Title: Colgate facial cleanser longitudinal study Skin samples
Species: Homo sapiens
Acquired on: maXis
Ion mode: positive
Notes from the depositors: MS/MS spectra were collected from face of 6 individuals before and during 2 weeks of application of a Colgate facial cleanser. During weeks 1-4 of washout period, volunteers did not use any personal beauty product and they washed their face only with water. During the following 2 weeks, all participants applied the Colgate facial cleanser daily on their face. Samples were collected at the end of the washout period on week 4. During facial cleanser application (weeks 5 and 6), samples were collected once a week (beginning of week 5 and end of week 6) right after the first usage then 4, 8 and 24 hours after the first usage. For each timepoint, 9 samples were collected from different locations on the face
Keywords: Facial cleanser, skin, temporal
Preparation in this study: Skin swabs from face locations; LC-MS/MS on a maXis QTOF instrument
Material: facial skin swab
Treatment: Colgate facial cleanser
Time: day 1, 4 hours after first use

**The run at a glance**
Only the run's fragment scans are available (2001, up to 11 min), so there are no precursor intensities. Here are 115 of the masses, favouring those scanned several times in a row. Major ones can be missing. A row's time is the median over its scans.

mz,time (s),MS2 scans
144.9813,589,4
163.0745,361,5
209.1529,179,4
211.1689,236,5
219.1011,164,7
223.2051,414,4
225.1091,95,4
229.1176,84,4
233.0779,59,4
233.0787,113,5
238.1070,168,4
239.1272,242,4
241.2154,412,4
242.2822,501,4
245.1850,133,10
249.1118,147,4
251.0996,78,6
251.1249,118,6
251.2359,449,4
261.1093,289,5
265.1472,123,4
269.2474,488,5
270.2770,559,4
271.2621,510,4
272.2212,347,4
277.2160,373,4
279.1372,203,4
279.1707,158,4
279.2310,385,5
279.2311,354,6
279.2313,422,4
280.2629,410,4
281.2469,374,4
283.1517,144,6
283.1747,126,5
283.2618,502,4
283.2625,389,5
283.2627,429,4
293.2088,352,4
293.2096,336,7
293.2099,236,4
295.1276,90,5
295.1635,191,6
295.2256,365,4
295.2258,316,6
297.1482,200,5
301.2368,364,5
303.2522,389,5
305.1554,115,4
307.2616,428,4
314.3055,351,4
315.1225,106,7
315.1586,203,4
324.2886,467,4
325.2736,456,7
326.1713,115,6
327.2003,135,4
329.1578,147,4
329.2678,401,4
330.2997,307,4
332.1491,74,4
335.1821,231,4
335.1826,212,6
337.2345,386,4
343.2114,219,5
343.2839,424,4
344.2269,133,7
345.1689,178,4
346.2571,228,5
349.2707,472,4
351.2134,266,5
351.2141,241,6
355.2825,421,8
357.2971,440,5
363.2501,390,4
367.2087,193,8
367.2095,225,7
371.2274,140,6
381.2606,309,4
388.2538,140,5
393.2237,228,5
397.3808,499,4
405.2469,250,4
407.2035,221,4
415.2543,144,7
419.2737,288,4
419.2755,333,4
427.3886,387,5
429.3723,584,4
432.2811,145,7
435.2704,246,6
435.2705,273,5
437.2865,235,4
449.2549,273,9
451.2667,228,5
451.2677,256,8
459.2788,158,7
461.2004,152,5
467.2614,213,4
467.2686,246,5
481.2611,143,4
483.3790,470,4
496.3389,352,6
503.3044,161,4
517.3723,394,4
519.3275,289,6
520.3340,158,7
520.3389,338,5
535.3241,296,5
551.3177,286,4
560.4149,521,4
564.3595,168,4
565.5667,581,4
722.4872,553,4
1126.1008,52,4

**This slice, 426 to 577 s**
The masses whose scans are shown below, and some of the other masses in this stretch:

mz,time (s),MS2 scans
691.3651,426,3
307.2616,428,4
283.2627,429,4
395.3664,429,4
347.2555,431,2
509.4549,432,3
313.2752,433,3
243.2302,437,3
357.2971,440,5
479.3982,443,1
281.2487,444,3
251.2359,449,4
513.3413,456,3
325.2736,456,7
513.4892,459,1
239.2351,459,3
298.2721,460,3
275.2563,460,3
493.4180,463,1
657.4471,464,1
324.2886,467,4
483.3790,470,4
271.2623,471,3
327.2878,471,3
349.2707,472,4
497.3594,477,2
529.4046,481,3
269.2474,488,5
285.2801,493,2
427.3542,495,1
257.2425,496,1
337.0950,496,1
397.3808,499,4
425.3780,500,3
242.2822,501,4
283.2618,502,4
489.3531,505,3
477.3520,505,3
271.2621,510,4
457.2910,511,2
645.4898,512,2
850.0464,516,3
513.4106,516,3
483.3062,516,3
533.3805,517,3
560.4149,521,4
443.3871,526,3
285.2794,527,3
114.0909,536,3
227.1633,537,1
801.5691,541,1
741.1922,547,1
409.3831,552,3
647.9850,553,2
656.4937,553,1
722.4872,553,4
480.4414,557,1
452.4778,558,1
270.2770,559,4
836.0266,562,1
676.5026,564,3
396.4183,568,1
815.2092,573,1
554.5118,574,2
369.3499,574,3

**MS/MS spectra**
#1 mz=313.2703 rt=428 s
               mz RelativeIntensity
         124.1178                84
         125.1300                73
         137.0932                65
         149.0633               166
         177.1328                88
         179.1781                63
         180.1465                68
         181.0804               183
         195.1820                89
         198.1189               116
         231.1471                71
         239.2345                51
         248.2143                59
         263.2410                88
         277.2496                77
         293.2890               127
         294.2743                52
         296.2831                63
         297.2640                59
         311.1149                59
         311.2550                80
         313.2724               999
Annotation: Tentative composition C19H37O3+. This scan alone may not settle the call.

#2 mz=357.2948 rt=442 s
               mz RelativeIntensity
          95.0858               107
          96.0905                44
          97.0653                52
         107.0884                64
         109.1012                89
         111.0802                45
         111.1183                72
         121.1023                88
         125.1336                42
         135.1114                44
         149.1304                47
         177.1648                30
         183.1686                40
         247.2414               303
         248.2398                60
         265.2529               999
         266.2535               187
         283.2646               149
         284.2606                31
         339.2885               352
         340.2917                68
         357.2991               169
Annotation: Low-mass fragments fit 121.1023 C9H13+, 109.1012 C8H13+, 95.0858 C7H11+.

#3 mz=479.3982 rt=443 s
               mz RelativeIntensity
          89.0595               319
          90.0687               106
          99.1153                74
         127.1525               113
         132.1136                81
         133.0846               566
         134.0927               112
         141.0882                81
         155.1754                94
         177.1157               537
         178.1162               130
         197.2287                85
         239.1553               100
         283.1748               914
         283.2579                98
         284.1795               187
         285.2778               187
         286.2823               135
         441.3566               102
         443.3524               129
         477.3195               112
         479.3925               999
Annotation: Low-mass fragments fit 132.1136 C5H14N3O+, 89.0595 C4H9O2+.

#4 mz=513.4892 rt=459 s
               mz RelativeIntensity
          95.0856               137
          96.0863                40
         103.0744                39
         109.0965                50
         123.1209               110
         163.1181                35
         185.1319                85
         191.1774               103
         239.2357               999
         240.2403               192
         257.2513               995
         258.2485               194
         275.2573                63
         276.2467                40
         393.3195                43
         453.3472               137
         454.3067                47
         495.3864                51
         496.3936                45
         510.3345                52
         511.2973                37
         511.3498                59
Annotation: Ion formula C32H65O4+; adduct and structure open. This scan alone may not settle the call. Some main peaks are unassigned, so the spectrum may be mixed.

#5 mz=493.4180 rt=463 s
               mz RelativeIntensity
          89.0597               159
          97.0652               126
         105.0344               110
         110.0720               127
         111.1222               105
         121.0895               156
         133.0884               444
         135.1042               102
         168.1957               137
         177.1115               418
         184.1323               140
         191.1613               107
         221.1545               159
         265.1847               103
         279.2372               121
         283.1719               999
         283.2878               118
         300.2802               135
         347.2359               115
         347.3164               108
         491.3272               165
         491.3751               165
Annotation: Low-mass fragments fit 89.0597 C4H9O2+.

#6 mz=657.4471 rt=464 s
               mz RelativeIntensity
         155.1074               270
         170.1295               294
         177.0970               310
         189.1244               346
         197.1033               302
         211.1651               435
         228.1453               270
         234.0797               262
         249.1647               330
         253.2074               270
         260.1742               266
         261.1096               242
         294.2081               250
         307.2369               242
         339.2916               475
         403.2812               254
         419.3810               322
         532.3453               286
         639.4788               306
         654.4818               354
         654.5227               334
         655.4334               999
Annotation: Low-mass fragments fit 155.1074 C9H15O2+.

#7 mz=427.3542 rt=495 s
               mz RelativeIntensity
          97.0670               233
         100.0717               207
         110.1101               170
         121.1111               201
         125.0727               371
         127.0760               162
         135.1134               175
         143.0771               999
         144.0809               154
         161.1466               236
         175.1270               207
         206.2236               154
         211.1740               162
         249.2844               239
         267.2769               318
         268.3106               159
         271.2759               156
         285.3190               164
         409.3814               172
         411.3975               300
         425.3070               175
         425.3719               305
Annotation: Low-mass fragments fit 127.0760 C7H11O2+.

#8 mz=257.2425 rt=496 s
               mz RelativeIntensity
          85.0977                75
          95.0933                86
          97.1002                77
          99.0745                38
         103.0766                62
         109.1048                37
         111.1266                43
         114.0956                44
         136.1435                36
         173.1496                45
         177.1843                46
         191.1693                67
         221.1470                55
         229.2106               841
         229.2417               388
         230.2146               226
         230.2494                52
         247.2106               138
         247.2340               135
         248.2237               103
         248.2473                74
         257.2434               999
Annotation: Losses from the precursor: C2H4 to 229.2106.

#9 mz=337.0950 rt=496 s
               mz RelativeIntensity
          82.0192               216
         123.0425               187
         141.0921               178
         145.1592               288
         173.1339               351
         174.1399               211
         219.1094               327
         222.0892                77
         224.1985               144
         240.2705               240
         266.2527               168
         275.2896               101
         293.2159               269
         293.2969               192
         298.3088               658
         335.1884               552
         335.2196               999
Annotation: Low-mass fragments fit 141.0921 C8H13O2+.

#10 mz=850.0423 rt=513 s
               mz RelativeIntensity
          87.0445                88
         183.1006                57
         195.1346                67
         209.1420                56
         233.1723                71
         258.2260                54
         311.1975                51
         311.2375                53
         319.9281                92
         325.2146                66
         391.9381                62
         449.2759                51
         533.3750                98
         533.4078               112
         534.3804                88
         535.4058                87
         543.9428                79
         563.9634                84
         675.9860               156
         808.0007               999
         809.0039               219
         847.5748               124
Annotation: Losses from the precursor: C3H6 to 808.0007. Low-mass fragments fit 87.0445 C4H7O2+.

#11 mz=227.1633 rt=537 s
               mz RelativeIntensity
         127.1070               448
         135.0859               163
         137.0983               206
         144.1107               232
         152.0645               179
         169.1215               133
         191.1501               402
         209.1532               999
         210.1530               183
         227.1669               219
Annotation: Tentative composition C13H23O3+.

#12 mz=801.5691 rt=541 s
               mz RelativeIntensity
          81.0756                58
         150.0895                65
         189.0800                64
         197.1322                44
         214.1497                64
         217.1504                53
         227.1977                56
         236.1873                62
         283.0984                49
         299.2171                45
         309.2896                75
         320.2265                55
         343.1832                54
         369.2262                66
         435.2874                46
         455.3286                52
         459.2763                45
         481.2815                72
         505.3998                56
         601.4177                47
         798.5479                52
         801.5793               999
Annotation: Tentative composition C42H82NaO12+. This scan alone may not settle the call.

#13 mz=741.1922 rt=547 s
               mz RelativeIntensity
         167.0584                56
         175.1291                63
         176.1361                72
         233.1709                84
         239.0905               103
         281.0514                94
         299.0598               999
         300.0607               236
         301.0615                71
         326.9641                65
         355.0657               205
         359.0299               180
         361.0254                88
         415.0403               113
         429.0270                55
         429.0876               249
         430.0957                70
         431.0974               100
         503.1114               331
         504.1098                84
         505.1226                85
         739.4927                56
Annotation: Likely siloxane background ion. (p = 0.95)

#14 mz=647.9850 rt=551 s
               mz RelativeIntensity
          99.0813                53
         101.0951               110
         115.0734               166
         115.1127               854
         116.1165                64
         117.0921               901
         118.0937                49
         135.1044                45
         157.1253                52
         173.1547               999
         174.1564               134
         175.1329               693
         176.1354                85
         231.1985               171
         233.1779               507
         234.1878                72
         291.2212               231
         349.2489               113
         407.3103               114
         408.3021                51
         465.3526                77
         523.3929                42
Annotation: Low-mass fragments fit 173.1547 C10H21O2+, 117.0921 C6H13O2+, 115.1127 C7H15O+, 99.0813 C6H11O+.

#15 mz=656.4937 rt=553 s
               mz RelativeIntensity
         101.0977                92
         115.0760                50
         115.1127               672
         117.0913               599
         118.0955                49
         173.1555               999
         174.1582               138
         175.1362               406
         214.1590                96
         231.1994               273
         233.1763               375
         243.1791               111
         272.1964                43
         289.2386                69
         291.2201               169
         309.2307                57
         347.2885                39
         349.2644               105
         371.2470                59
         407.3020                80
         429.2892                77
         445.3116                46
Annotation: Tentative composition C33H70NO11+. (p = 0.86).
Peak formulas, by exact mass: m/z 407.3020 C21H43O7+; m/z 289.2386 C16H33O4+; m/z 214.1590 C15H20N+; m/z 117.0913 C6H13O2+; m/z 115.1127 C7H15O+; m/z 115.0760 C6H11O2+

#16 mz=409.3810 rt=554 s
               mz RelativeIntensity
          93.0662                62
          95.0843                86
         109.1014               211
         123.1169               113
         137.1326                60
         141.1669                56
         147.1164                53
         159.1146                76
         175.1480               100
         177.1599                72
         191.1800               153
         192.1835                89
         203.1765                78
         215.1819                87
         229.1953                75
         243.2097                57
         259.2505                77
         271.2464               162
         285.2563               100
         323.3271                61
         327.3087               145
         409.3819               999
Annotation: Ion formula C30H49+; adduct and structure open. This scan alone may not settle the call.

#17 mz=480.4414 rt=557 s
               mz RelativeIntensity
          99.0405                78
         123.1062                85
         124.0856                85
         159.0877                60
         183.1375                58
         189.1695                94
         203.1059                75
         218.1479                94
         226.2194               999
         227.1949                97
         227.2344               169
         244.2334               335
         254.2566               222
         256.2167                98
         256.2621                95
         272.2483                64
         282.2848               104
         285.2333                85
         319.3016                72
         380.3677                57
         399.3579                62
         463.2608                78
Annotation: Tentative composition C30H58NO3+. This scan alone may not settle the call. Some main peaks are unassigned, so the spectrum may be mixed.

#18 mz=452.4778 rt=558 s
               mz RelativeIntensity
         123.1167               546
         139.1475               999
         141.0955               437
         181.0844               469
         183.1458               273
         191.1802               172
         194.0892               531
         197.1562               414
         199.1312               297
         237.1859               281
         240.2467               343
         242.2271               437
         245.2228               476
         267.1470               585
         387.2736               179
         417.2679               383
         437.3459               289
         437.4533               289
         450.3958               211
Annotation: Tentative composition C30H62NO+. This scan alone may not settle the call.

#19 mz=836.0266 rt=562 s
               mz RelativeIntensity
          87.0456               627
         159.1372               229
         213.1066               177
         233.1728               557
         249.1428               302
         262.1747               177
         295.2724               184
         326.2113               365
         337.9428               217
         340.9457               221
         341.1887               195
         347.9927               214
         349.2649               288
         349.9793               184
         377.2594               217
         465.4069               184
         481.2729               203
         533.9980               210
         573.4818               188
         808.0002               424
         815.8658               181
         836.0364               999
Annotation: Losses from the precursor: C2H4 to 808.0002.

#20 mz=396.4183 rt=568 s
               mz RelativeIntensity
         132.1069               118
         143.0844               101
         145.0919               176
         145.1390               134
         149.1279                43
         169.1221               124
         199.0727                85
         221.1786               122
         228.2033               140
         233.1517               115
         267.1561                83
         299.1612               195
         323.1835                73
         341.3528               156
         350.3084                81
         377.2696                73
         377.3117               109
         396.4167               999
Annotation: Tentative composition C26H54NO+. This scan alone may not settle the call.

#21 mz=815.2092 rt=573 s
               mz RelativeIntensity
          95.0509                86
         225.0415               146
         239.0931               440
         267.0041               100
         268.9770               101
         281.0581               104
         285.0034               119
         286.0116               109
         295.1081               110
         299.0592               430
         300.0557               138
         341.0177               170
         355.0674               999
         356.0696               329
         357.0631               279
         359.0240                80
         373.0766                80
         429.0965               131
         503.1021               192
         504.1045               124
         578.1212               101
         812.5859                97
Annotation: Likely siloxane background ion. This scan alone may not settle the call. (p = 0.93)

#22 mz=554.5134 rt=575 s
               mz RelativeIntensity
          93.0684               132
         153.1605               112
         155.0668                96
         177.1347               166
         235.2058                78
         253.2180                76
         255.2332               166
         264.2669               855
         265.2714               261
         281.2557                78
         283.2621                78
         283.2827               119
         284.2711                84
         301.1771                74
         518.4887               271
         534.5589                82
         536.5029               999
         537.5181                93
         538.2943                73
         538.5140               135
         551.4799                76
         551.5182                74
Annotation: Likely the lipid Cer 34:1;O3 (C34H67NO4, [M+H]+). (p = 0.75).
Peak formulas, by exact mass: m/z 536.5029 C34H66NO3+ loss of H2O; m/z 518.4887 C34H64NO2+ loss of 2 H2O; m/z 283.2621 C18H35O2+; m/z 264.2669 C18H34N+; m/z 255.2332 C16H31O2+; m/z 235.2058 C16H27O+; m/z 93.0684 C7H9+

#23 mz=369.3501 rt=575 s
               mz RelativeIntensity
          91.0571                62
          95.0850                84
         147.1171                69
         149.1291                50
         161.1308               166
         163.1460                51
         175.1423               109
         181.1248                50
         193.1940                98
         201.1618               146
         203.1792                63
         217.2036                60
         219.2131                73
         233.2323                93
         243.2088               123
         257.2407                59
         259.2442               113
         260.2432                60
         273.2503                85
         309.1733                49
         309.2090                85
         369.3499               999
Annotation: Ion formula C27H45+; adduct and structure open.

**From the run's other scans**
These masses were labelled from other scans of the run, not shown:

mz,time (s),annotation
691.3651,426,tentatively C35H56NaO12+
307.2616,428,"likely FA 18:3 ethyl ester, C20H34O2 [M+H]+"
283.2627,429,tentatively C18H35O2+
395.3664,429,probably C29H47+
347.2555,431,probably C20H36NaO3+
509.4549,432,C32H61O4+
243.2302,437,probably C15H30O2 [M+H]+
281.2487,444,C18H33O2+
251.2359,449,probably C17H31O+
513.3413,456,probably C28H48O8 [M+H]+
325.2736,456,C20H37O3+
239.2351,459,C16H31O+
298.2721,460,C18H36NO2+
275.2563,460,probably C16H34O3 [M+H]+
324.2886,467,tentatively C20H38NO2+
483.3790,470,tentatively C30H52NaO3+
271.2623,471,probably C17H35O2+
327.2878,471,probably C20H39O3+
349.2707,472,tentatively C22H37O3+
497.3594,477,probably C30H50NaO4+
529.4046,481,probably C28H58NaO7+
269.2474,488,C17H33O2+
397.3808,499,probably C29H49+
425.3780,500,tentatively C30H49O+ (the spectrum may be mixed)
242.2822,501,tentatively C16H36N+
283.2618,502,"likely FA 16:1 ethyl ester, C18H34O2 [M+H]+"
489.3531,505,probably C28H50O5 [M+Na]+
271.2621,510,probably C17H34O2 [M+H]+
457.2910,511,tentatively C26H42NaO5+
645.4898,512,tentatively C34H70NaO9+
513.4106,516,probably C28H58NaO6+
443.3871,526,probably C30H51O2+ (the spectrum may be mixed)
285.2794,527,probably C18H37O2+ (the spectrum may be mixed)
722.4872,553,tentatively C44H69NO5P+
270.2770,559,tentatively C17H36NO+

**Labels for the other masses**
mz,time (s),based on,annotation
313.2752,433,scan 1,tentatively C19H37O3+
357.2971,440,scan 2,not assigned
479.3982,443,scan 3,not assigned
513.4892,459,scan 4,probably C32H65O4+ (the spectrum may be mixed)
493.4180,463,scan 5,not assigned
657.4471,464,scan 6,not assigned
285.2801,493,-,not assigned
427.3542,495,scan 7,not assigned
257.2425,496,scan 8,not assigned
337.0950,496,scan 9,not assigned
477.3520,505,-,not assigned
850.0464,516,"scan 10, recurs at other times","not assigned (perhaps background, or a peak's tail)"
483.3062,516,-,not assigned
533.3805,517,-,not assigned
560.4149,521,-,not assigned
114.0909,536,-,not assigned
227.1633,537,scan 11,tentatively C13H23O3+
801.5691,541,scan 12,tentatively C42H82NaO12+
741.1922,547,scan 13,probably a siloxane background ion
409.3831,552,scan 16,probably C30H49+
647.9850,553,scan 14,not assigned
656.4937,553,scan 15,tentatively C33H70NO11+
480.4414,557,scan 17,tentatively C30H58NO3+ (the spectrum may be mixed)
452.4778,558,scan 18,tentatively C30H62NO+
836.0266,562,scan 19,not assigned
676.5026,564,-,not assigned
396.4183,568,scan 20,tentatively C26H54NO+
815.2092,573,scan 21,probably a siloxane background ion
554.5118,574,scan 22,"likely Cer 34:1;O3, C34H67NO4 [M+H]+"
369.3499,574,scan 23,probably C27H45+